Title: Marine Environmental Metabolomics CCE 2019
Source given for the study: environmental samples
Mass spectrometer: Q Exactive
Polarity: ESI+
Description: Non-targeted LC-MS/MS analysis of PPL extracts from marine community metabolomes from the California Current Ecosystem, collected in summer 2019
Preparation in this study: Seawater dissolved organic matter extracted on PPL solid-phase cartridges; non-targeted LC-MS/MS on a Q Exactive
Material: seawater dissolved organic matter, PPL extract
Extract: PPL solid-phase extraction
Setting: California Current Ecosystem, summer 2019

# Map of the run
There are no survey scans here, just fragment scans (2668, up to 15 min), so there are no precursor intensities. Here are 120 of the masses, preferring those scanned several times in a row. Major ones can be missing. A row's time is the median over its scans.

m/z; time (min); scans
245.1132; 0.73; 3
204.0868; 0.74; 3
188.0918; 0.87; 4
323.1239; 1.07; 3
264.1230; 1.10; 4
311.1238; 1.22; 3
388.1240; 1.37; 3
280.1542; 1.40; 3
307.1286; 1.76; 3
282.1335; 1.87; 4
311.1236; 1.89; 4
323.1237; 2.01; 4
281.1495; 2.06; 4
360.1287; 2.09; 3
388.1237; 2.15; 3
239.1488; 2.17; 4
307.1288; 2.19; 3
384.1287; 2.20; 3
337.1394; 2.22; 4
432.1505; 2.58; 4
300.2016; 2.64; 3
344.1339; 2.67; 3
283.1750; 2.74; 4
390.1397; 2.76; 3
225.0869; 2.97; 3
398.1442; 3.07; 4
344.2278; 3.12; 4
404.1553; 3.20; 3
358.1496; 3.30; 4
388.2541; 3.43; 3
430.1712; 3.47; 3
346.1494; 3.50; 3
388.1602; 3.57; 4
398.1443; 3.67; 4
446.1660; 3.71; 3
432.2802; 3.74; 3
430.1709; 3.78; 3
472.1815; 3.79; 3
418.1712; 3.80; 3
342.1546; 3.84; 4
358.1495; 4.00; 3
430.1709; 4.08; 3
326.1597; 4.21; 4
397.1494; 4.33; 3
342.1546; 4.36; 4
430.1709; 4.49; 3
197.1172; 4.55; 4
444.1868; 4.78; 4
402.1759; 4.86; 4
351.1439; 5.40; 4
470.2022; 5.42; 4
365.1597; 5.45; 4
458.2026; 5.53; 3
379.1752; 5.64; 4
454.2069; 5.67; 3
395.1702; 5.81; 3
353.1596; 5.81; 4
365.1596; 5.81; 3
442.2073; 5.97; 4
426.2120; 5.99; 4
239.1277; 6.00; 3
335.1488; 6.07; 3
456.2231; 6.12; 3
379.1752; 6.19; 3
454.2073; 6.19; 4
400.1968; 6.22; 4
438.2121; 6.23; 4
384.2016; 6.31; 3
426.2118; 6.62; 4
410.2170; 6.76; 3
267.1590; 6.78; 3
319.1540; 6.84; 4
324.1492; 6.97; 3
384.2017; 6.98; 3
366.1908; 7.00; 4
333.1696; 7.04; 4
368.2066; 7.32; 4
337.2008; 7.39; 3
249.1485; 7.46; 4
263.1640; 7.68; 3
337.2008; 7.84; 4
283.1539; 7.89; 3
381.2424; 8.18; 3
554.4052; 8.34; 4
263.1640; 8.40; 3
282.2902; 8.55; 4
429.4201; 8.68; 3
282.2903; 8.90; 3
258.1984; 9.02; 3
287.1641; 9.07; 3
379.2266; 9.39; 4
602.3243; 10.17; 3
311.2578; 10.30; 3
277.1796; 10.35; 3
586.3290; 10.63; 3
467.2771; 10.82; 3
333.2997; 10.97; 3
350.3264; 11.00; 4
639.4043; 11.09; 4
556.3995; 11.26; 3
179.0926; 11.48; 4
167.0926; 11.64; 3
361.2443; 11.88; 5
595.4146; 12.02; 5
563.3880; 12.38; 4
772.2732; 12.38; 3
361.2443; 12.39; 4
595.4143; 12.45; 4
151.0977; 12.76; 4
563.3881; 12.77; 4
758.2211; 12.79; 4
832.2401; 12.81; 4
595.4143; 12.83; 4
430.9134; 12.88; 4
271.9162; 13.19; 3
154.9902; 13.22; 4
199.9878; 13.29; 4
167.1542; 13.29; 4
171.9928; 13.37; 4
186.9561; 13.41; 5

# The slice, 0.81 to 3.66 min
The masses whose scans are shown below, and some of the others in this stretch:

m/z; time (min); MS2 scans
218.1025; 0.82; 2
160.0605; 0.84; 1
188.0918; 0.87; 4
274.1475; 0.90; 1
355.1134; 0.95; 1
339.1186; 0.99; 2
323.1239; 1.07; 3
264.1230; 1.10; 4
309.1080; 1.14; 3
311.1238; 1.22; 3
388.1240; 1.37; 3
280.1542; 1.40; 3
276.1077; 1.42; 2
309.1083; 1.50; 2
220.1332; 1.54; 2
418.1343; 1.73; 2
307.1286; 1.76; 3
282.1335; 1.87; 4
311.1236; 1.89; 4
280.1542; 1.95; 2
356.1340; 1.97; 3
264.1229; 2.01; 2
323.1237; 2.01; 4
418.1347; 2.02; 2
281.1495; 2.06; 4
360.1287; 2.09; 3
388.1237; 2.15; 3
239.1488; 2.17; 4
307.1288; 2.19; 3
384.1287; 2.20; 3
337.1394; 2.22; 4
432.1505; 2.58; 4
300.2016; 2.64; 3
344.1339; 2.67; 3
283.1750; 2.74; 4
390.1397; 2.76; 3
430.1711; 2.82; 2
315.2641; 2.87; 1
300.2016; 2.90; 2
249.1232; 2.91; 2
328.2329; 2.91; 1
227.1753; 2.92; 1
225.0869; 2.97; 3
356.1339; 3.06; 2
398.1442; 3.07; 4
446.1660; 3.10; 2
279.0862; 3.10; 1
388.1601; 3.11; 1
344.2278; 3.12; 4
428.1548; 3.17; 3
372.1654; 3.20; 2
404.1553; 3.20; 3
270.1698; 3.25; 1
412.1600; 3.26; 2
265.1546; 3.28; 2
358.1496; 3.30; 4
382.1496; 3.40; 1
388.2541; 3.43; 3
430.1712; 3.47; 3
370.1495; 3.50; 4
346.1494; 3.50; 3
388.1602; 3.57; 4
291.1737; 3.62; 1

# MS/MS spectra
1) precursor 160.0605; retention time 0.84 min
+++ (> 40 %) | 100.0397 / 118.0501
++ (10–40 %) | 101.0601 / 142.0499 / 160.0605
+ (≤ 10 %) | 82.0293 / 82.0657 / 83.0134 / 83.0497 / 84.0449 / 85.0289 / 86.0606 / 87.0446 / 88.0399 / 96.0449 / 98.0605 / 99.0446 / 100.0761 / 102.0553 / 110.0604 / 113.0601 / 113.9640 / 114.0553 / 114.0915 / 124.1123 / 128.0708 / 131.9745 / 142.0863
Composition C6H10NO4+; not identified further. Confidence 1.00.
Assigned peaks: 84.0449 = C4H6NO+ | 86.0606 = C4H8NO+ | 96.0449 = C5H6NO+ | 98.0605 = C5H8NO+ | 100.0397 = C4H6NO2+ | 101.0601 = C5H9O2+ | 114.0553 = C5H8NO2+ | 118.0501 = C4H8NO3+ | 142.0499 = C6H8NO3+ | 160.0605 = precursor

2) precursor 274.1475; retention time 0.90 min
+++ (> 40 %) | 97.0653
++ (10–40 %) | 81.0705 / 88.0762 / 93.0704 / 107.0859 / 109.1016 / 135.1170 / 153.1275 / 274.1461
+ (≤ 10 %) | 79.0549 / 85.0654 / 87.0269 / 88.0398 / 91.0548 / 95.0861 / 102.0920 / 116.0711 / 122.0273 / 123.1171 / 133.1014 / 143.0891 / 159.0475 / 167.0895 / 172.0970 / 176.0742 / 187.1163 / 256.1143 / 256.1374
Ion C13H24NO3S+, likely [M+H]+ of C13H23NO3S; structure open. Confidence 0.94.
Assigned peaks: 79.0549 = C6H7+ | 81.0705 = C6H9+ | 87.0269 = C4H7S+ | 88.0762 = C4H10NO+ | 93.0704 = C7H9+ | 95.0861 = C7H11+ | 97.0653 = C6H9O+ | 102.0920 = C5H12NO+ | 107.0859 = C8H11+ | 109.1016 = C8H13+ | 122.0273 = C3H8NO2S+ | 123.1171 = C9H15+ | 135.1170 = C10H15+ | 153.1275 = C10H17O+ | 159.0475 = C7H11O2S+ | 274.1461 = precursor

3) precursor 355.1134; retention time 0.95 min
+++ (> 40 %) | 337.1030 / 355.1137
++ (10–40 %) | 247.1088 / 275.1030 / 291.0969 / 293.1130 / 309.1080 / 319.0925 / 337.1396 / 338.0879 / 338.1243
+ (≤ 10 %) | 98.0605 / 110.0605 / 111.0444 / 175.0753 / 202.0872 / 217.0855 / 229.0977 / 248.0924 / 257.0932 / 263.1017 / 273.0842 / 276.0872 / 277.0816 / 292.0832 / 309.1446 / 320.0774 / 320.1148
Ion C15H19N2O8+, likely [M+H]+ of C15H18N2O8; structure open. Confidence 0.85.
Assigned peaks: 98.0605 = C5H8NO+ | 110.0605 = C6H8NO+ | 111.0444 = C6H7O2+ | 175.0753 = C11H11O2+ | 202.0872 = C12H12NO2+ | 229.0977 = C13H13N2O2+ | 247.1088 = C13H15N2O3+ | 248.0924 = C13H14NO4+ | 257.0932 = C14H13N2O3+ | 275.1030 = C14H15N2O4+ | 276.0872 = C14H14NO5+ | 292.0832 = C14H14NO6+ | 309.1080 = C14H17N2O6+ | 319.0925 = C15H15N2O6+ | 320.0774 = C15H14NO7+ | 337.1030 = C15H17N2O7+ | 338.0879 = C15H16NO8+ | 355.1137 = precursor

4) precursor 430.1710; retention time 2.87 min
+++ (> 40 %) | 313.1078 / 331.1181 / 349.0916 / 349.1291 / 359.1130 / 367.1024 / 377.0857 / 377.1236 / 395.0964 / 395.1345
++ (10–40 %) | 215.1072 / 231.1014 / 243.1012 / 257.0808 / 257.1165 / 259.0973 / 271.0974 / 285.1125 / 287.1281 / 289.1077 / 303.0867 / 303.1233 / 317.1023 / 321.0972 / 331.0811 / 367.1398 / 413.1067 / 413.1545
Ion C19H28NO10+, likely [M+NH4]+ of C19H24O10; structure open. Confidence 0.98.
Assigned peaks: 215.1072 = C14H15O2+ | 231.1014 = C14H15O3+ | 271.0974 = C16H15O4+ | 285.1125 = C17H17O4+ | 287.1281 = C17H19O4+ | 289.1077 = C16H17O5+ | 303.0867 = C16H15O6+ | 303.1233 = C17H19O5+ | 313.1078 = C18H17O5+ | 317.1023 = C17H17O6+ | 321.0972 = C16H17O7+ | 331.1181 = C18H19O6+ | 349.1291 = C18H21O7+ | 359.1130 = C19H19O7+ | 367.1024 = C17H19O9+ | 367.1398 = C18H23O8+ | 377.1236 = C19H21O8+ | 395.1345 = C19H23O9+

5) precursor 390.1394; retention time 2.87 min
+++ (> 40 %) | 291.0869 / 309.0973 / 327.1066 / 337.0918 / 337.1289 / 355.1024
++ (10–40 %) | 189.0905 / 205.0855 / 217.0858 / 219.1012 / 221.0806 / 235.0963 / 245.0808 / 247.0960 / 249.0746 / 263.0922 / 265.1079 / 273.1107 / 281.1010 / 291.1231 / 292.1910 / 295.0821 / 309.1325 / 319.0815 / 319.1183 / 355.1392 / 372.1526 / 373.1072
Ion C16H24NO10+, likely [M+NH4]+ of C16H20O10; structure open. Confidence 0.98.
Assigned peaks: 217.0858 = C13H13O3+ | 219.1012 = C13H15O3+ | 221.0806 = C12H13O4+ | 235.0963 = C13H15O4+ | 245.0808 = C14H13O4+ | 263.0922 = C14H15O5+ | 265.1079 = C14H17O5+ | 291.0869 = C15H15O6+ | 295.0821 = C14H15O7+ | 309.0973 = C15H17O7+ | 319.0815 = C16H15O7+ | 337.0918 = C16H17O8+ | 355.1024 = C16H19O9+

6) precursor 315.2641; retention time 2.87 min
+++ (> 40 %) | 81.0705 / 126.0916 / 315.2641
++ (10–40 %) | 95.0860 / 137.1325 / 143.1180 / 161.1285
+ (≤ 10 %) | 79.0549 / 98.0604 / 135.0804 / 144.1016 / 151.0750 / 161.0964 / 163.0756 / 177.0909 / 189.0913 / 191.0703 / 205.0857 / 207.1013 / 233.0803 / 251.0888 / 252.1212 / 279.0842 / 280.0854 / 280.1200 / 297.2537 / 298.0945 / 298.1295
Composition C17H35N2O3+; not identified further. Confidence 0.94.
Assigned peaks: 79.0549 = C6H7+ | 81.0705 = C6H9+ | 95.0860 = C7H11+ | 98.0604 = C5H8NO+ | 126.0916 = C7H12NO+ | 135.0804 = C9H11O+ | 137.1325 = C10H17+ | 143.1180 = C7H15N2O+ | 144.1016 = C7H14NO2+ | 151.0750 = C9H11O2+ | 161.0964 = C11H13O+ | 161.1285 = C7H17N2O2+ | 163.0756 = C10H11O2+ | 297.2537 = C17H33N2O2+ | 315.2641 = precursor

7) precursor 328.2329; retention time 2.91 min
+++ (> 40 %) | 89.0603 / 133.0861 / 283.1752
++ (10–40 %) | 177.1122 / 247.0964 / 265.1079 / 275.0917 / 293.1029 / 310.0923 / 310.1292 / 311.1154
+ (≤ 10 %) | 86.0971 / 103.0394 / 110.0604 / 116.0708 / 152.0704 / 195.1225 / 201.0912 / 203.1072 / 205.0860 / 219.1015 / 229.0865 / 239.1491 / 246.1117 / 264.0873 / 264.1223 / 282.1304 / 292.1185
Ion C14H34NO7+, likely [M+NH4]+ of C14H30O7; structure open. Confidence 0.98. Likely class: Organooxygen compounds.
Assigned peaks: 89.0603 = C4H9O2+ | 103.0394 = C4H7O3+ | 152.0704 = C8H10NO2+ | 177.1122 = C8H17O4+ | 195.1225 = C8H19O5+ | 239.1491 = C10H23O6+ | 283.1752 = C12H27O7+

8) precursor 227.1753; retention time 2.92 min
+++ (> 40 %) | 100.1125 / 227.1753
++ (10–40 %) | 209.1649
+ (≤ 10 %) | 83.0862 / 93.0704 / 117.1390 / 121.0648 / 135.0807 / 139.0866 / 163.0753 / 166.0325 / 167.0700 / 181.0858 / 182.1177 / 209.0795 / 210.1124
Composition C12H23N2O2+; not identified further. Confidence 1.00.
Assigned peaks: 83.0862 = C6H11+ | 100.1125 = C6H14N+ | 209.1649 = C12H21N2O+ | 227.1753 = precursor

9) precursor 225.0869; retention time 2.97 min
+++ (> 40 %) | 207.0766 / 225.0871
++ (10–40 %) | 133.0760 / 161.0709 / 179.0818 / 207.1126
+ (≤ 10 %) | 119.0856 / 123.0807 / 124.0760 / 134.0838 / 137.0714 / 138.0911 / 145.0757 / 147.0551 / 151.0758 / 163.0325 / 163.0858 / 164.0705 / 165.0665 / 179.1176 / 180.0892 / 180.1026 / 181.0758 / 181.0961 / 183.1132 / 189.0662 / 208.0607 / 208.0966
Ion C10H13N2O4+, likely [M+H]+ of C10H12N2O4; structure open. Confidence 0.92.
Assigned peaks: 124.0760 = C7H10NO+ | 133.0760 = C8H9N2+ | 161.0709 = C9H9N2O+ | 164.0705 = C9H10NO2+ | 179.0818 = C9H11N2O2+ | 207.0766 = C10H11N2O3+ | 225.0871 = precursor

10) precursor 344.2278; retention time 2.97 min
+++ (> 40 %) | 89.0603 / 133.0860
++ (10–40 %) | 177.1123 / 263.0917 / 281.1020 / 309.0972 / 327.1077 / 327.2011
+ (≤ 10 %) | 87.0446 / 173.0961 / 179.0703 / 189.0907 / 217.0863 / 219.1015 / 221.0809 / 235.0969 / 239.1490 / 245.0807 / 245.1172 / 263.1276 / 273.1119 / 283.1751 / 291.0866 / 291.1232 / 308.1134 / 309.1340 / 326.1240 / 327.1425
[M+NH4]+ of C14H30O8: heptaethylene glycol, OCCOCCOCCOCCOCCOCCOCCO, or an isomer much like it. Confidence 0.90.
Candidates for C14H30O8 [M+NH4]+, with the chance of each: heptaethylene glycol, OCCOCCOCCOCCOCCOCCOCCO (0.15) | not listed (0.85)
Assigned peaks: 89.0603 = C4H9O2+ | 177.1123 = C8H17O4+ | 179.0703 = C10H11O3+ | 283.1751 = C12H27O7+

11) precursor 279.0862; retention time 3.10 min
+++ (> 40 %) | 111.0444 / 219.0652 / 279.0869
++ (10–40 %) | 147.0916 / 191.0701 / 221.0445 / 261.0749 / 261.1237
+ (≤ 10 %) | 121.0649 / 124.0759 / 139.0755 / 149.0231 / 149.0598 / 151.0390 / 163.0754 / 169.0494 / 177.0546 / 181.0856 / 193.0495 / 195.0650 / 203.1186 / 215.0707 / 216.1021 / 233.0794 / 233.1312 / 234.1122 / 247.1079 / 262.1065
Composition C14H15O6+; not identified further. Confidence 1.00.
Assigned peaks: 111.0444 = C6H7O2+ | 139.0755 = C8H11O2+ | 149.0231 = C8H5O3+ | 149.0598 = C9H9O2+ | 151.0390 = C8H7O3+ | 163.0754 = C10H11O2+ | 169.0494 = C8H9O4+ | 177.0546 = C10H9O3+ | 181.0856 = C10H13O3+ | 191.0701 = C11H11O3+ | 193.0495 = C10H9O4+ | 195.0650 = C10H11O4+ | 215.0707 = C13H11O3+ | 219.0652 = C12H11O4+ | 221.0445 = C11H9O5+ | 279.0869 = precursor

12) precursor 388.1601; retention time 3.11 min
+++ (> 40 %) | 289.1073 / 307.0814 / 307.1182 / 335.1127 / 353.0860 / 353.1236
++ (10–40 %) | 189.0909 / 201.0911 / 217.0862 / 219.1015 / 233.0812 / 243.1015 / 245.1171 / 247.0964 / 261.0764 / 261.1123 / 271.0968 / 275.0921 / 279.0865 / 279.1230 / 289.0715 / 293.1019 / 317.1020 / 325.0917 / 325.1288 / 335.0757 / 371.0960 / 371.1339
Ion C17H26NO9+, likely [M+NH4]+ of C17H22O9; structure open. Confidence 0.97. Likely class: Prenol lipids.
Assigned peaks: 189.0909 = C12H13O2+ | 201.0911 = C13H13O2+ | 219.1015 = C13H15O3+ | 243.1015 = C15H15O3+ | 245.1171 = C15H17O3+ | 247.0964 = C14H15O4+ | 261.0764 = C14H13O5+ | 261.1123 = C15H17O4+ | 271.0968 = C16H15O4+ | 275.0921 = C15H15O5+ | 279.0865 = C14H15O6+ | 279.1230 = C15H19O5+ | 289.0715 = C15H13O6+ | 289.1073 = C16H17O5+ | 293.1019 = C15H17O6+ | 307.0814 = C15H15O7+ | 307.1182 = C16H19O6+ | 317.1020 = C17H17O6+ | 325.0917 = C15H17O8+ | 325.1288 = C16H21O7+ | 335.1127 = C17H19O7+ | 353.1236 = C17H21O8+ | 371.1339 = C17H23O9+

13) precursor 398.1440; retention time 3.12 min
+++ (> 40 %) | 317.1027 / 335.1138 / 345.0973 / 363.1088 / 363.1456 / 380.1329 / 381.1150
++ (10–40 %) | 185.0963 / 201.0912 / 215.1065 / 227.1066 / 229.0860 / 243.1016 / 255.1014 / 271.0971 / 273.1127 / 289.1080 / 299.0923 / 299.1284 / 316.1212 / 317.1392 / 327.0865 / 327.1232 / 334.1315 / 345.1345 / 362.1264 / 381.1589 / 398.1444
Composition C18H24NO9+; not identified further. Confidence 0.95.
Assigned peaks: 185.0963 = C13H13O+ | 201.0912 = C13H13O2+ | 215.1065 = C14H15O2+ | 227.1066 = C15H15O2+ | 229.0860 = C14H13O3+ | 243.1016 = C15H15O3+ | 255.1014 = C16H15O3+ | 271.0971 = C16H15O4+ | 273.1127 = C16H17O4+ | 289.1080 = C16H17O5+ | 299.0923 = C17H15O5+ | 317.1027 = C17H17O6+ | 327.0865 = C18H15O6+ | 335.1138 = C17H19O7+ | 345.0973 = C18H17O7+ | 363.1088 = C18H19O8+ | 398.1444 = precursor

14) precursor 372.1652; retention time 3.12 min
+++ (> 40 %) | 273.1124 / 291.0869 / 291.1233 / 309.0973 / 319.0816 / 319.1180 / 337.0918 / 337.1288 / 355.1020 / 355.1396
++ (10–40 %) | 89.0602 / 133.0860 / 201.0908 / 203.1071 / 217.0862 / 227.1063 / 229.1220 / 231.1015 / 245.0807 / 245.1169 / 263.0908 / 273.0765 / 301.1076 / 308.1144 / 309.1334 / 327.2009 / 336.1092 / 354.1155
Ion C17H26NO8+, likely [M+NH4]+ of C17H22O8; structure open. Confidence 0.98.
Assigned peaks: 89.0602 = C4H9O2+ | 201.0908 = C13H13O2+ | 203.1071 = C13H15O2+ | 229.1220 = C15H17O2+ | 231.1015 = C14H15O3+ | 245.0807 = C14H13O4+ | 273.0765 = C15H13O5+ | 273.1124 = C16H17O4+ | 291.0869 = C15H15O6+ | 291.1233 = C16H19O5+ | 301.1076 = C17H17O5+ | 308.1144 = C15H18NO6+ | 309.0973 = C15H17O7+ | 309.1334 = C16H21O6+ | 319.1180 = C17H19O6+ | 337.1288 = C17H21O7+ | 355.1396 = C17H23O8+

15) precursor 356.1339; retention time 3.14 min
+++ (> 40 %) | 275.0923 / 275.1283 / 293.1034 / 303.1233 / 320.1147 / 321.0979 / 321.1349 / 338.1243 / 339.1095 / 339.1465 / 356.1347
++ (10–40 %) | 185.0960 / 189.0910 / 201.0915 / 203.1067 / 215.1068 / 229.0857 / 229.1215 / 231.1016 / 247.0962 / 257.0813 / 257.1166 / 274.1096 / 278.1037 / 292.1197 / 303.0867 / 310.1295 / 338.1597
Composition C16H22NO8+; not identified further. Confidence 0.94.
Assigned peaks: 185.0960 = C13H13O+ | 189.0910 = C12H13O2+ | 201.0915 = C13H13O2+ | 203.1067 = C13H15O2+ | 215.1068 = C14H15O2+ | 229.0857 = C14H13O3+ | 231.1016 = C14H15O3+ | 257.0813 = C15H13O4+ | 275.0923 = C15H15O5+ | 278.1037 = C14H16NO5+ | 292.1197 = C15H18NO5+ | 293.1034 = C15H17O6+ | 303.0867 = C16H15O6+ | 310.1295 = C15H20NO6+ | 320.1147 = C16H18NO6+ | 321.0979 = C16H17O7+ | 338.1243 = C16H20NO7+ | 339.1095 = C16H19O8+ | 356.1347 = precursor

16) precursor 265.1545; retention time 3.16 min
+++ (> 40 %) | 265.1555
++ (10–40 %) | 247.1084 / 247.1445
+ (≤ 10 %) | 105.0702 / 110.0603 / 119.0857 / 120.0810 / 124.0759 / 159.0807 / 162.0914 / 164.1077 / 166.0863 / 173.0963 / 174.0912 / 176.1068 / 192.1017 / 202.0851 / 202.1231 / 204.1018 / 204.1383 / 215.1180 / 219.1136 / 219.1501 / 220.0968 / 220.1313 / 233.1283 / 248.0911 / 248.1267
Composition C14H21N2O3+; not identified further. Confidence 0.98.
Candidates for C14H20N2O3 [M+H]+, with the chance of each: Valylphenylalanine, CC(C)C(N)C(=O)NC(Cc1ccccc1)C(=O)O (0.04) | 2-(5-aminopentanoylamino)-3-phenylpropanoic acid, NCCCCC(=O)NC(Cc1ccccc1)C(=O)O (0.04) | CC(C)C(NC(=O)CNCc1ccccc1)C(=O)O (0.04) | not listed (0.88)
Assigned peaks: 105.0702 = C8H9+ | 110.0603 = C6H8NO+ | 119.0857 = C9H11+ | 120.0810 = C8H10N+ | 124.0759 = C7H10NO+ | 159.0807 = C11H11O+ | 162.0914 = C10H12NO+ | 164.1077 = C10H14NO+ | 166.0863 = C9H12NO2+ | 173.0963 = C12H13O+ | 174.0912 = C11H12NO+ | 176.1068 = C11H14NO+ | 192.1017 = C11H14NO2+ | 202.1231 = C13H16NO+ | 204.1018 = C12H14NO2+ | 204.1383 = C13H18NO+ | 215.1180 = C13H15N2O+ | 219.1136 = C12H15N2O2+ | 219.1501 = C13H19N2O+ | 220.0968 = C12H14NO3+ | 233.1283 = C13H17N2O2+ | 247.1445 = C14H19N2O2+ | 265.1555 = precursor

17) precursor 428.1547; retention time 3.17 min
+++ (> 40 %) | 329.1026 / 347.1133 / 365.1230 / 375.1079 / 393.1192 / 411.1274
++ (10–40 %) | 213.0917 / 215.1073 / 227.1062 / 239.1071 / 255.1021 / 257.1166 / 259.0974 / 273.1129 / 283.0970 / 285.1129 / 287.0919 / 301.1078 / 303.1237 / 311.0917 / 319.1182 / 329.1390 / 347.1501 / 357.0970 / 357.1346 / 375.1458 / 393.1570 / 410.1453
Ion C19H26NO10+, likely [M+NH4]+ of C19H22O10; structure open. Confidence 0.90.
Assigned peaks: 213.0917 = C14H13O2+ | 215.1073 = C14H15O2+ | 239.1071 = C16H15O2+ | 255.1021 = C16H15O3+ | 259.0974 = C15H15O4+ | 273.1129 = C16H17O4+ | 283.0970 = C17H15O4+ | 285.1129 = C17H17O4+ | 287.0919 = C16H15O5+ | 301.1078 = C17H17O5+ | 303.1237 = C17H19O5+ | 311.0917 = C18H15O5+ | 319.1182 = C17H19O6+ | 329.1026 = C18H17O6+ | 347.1133 = C18H19O7+ | 357.0970 = C19H17O7+ | 365.1230 = C18H21O8+ | 375.1079 = C19H19O8+ | 393.1192 = C19H21O9+ | 410.1453 = C19H24NO9+

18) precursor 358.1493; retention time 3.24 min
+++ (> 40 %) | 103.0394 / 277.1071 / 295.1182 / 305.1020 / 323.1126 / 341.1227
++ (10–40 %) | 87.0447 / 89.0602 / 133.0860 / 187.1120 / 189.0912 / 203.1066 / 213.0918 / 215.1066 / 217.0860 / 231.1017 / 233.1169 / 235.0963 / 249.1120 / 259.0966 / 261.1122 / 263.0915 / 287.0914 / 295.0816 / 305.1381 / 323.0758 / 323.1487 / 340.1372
Ion C16H24NO8+, likely [M+NH4]+ of C16H20O8; structure open. Confidence 0.99.
Assigned peaks: 87.0447 = C4H7O2+ | 89.0602 = C4H9O2+ | 103.0394 = C4H7O3+ | 187.1120 = C13H15O+ | 189.0912 = C12H13O2+ | 203.1066 = C13H15O2+ | 213.0918 = C14H13O2+ | 215.1066 = C14H15O2+ | 217.0860 = C13H13O3+ | 231.1017 = C14H15O3+ | 233.1169 = C14H17O3+ | 235.0963 = C13H15O4+ | 249.1120 = C14H17O4+ | 259.0966 = C15H15O4+ | 261.1122 = C15H17O4+ | 263.0915 = C14H15O5+ | 277.1071 = C15H17O5+ | 287.0914 = C16H15O5+ | 295.0816 = C14H15O7+ | 295.1182 = C15H19O6+ | 305.1020 = C16H17O6+ | 323.1126 = C16H19O7+

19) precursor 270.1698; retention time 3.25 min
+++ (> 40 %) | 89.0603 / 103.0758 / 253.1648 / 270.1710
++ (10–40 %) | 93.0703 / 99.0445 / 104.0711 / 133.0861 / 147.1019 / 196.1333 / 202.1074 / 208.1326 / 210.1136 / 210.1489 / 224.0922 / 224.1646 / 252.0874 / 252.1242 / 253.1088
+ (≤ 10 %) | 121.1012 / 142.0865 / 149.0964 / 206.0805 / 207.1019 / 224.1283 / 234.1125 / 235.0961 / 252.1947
Composition C14H24NO4+; not identified further. Confidence 1.00.
Assigned peaks: 93.0703 = C7H9+ | 99.0445 = C5H7O2+ | 103.0758 = C5H11O2+ | 104.0711 = C4H10NO2+ | 142.0865 = C7H12NO2+ | 147.1019 = C7H15O3+ | 149.0964 = C10H13O+ | 196.1333 = C11H18NO2+ | 202.1074 = C9H16NO4+ | 207.1019 = C12H15O3+ | 210.1136 = C11H16NO3+ | 210.1489 = C12H20NO2+ | 224.1283 = C12H18NO3+ | 224.1646 = C13H22NO2+ | 270.1710 = precursor

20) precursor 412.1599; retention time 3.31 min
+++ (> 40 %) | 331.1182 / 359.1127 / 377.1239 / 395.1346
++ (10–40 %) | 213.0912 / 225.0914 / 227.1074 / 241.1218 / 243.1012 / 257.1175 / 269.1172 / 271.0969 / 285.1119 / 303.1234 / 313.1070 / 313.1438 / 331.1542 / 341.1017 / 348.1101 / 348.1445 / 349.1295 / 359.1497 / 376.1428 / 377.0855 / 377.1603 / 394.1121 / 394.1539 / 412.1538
Ion C19H26NO9+, likely [M+NH4]+ of C19H22O9; structure open. Confidence 0.96.
Assigned peaks: 213.0912 = C14H13O2+ | 225.0914 = C15H13O2+ | 227.1074 = C15H15O2+ | 257.1175 = C16H17O3+ | 269.1172 = C17H17O3+ | 271.0969 = C16H15O4+ | 303.1234 = C17H19O5+ | 313.1070 = C18H17O5+ | 331.1182 = C18H19O6+ | 348.1445 = C18H22NO6+ | 349.1295 = C18H21O7+ | 359.1127 = C19H19O7+ | 377.1239 = C19H21O8+ | 395.1346 = C19H23O9+

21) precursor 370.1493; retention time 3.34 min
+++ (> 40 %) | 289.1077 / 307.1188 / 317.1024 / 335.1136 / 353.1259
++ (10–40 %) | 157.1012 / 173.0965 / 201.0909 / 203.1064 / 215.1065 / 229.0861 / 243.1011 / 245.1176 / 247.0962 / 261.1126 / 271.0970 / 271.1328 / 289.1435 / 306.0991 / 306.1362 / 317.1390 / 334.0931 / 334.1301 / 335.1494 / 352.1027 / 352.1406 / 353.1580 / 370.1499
Composition C17H24NO8+; not identified further. Confidence 0.99.
Assigned peaks: 157.1012 = C12H13+ | 173.0965 = C12H13O+ | 201.0909 = C13H13O2+ | 203.1064 = C13H15O2+ | 215.1065 = C14H15O2+ | 229.0861 = C14H13O3+ | 245.1176 = C15H17O3+ | 261.1126 = C15H17O4+ | 271.0970 = C16H15O4+ | 289.1077 = C16H17O5+ | 306.0991 = C15H16NO6+ | 307.1188 = C16H19O6+ | 317.1024 = C17H17O6+ | 334.1301 = C17H20NO6+ | 335.1136 = C17H19O7+ | 352.1406 = C17H22NO7+ | 370.1499 = precursor

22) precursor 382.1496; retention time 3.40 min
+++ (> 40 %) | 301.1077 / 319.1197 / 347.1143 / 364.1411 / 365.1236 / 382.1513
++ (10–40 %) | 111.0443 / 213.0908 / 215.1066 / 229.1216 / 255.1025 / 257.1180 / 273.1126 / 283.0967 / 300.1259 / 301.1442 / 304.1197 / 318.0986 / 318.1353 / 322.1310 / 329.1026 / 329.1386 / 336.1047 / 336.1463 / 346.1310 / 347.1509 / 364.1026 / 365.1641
Composition C18H24NO8+; not identified further. Confidence 0.98.
Assigned peaks: 111.0443 = C6H7O2+ | 213.0908 = C14H13O2+ | 215.1066 = C14H15O2+ | 255.1025 = C16H15O3+ | 257.1180 = C16H17O3+ | 273.1126 = C16H17O4+ | 283.0967 = C17H15O4+ | 301.1077 = C17H17O5+ | 304.1197 = C16H18NO5+ | 318.0986 = C16H16NO6+ | 318.1353 = C17H20NO5+ | 329.1026 = C18H17O6+ | 347.1143 = C18H19O7+ | 364.1411 = C18H22NO7+ | 365.1236 = C18H21O8+ | 382.1513 = precursor

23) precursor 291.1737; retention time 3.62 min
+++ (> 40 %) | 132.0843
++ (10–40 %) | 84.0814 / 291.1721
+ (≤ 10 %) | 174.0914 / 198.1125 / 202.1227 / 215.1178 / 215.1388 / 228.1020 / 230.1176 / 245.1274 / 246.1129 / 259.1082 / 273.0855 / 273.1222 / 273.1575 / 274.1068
Ion C13H27N2O3S+, likely [M+H]+ of C13H26N2O3S; structure open. This scan alone may not settle the call. Confidence 0.92.
Assigned peaks: 84.0814 = C5H10N+ | 132.0843 = C6H14NS+ | 291.1721 = precursor

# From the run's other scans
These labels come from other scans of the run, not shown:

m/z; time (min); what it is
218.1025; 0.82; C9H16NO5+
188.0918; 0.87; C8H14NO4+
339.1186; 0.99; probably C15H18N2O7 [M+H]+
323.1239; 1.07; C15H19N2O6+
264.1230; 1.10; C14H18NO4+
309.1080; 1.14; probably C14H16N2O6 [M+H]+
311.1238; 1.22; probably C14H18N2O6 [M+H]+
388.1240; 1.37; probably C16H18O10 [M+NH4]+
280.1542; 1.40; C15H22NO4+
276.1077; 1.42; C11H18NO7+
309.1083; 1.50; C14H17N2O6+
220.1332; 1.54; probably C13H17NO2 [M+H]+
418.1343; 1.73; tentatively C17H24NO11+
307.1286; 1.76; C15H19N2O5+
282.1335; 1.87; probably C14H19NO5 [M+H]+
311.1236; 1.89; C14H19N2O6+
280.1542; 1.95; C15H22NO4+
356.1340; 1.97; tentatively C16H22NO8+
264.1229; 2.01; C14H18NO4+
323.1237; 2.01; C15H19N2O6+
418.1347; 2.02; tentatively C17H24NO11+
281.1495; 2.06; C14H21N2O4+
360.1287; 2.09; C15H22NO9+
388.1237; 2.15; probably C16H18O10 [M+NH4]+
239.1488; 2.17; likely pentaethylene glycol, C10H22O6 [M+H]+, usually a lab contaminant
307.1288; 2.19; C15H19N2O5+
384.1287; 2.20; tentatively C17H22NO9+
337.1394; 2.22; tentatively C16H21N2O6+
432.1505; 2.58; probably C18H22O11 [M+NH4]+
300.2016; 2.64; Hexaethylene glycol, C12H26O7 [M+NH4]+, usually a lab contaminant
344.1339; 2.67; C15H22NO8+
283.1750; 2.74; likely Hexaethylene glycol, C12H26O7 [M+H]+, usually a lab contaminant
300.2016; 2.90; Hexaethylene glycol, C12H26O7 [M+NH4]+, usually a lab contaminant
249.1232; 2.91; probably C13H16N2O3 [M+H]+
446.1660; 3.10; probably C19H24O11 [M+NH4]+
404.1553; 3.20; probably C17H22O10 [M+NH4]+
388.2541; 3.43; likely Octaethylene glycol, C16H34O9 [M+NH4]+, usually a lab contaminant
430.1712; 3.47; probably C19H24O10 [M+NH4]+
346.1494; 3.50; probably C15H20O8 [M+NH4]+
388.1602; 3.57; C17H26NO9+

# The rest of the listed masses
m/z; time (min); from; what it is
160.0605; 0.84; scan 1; C6H10NO4+
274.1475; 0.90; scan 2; probably C13H23NO3S [M+H]+
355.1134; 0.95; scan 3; probably C15H18N2O8 [M+H]+
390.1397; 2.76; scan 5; probably C16H20O10 [M+NH4]+
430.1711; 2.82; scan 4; probably C19H24O10 [M+NH4]+
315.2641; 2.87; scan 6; C17H35N2O3+
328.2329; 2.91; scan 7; probably C14H30O7 [M+NH4]+
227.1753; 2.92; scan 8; C12H23N2O2+
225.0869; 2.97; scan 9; probably C10H12N2O4 [M+H]+
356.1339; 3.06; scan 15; C16H22NO8+
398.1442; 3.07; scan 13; C18H24NO9+
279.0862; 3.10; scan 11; C14H15O6+
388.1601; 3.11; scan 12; probably C17H22O9 [M+NH4]+
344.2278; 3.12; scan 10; heptaethylene glycol or an isomer, C14H30O8 [M+NH4]+, usually a lab contaminant
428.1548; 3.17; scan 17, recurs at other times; probably C19H22O10 [M+NH4]+ (perhaps background, or a peak's tail)
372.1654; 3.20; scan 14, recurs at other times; probably C17H22O8 [M+NH4]+ (perhaps background, or a peak's tail)
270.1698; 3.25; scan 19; C14H24NO4+
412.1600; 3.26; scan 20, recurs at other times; probably C19H22O9 [M+NH4]+ (perhaps background, or a peak's tail)
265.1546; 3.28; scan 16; C14H21N2O3+
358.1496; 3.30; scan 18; probably C16H20O8 [M+NH4]+
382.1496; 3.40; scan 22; C18H24NO8+
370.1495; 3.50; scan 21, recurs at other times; C17H24NO8+ (perhaps background, or a peak's tail)
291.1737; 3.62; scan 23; probably C13H26N2O3S [M+H]+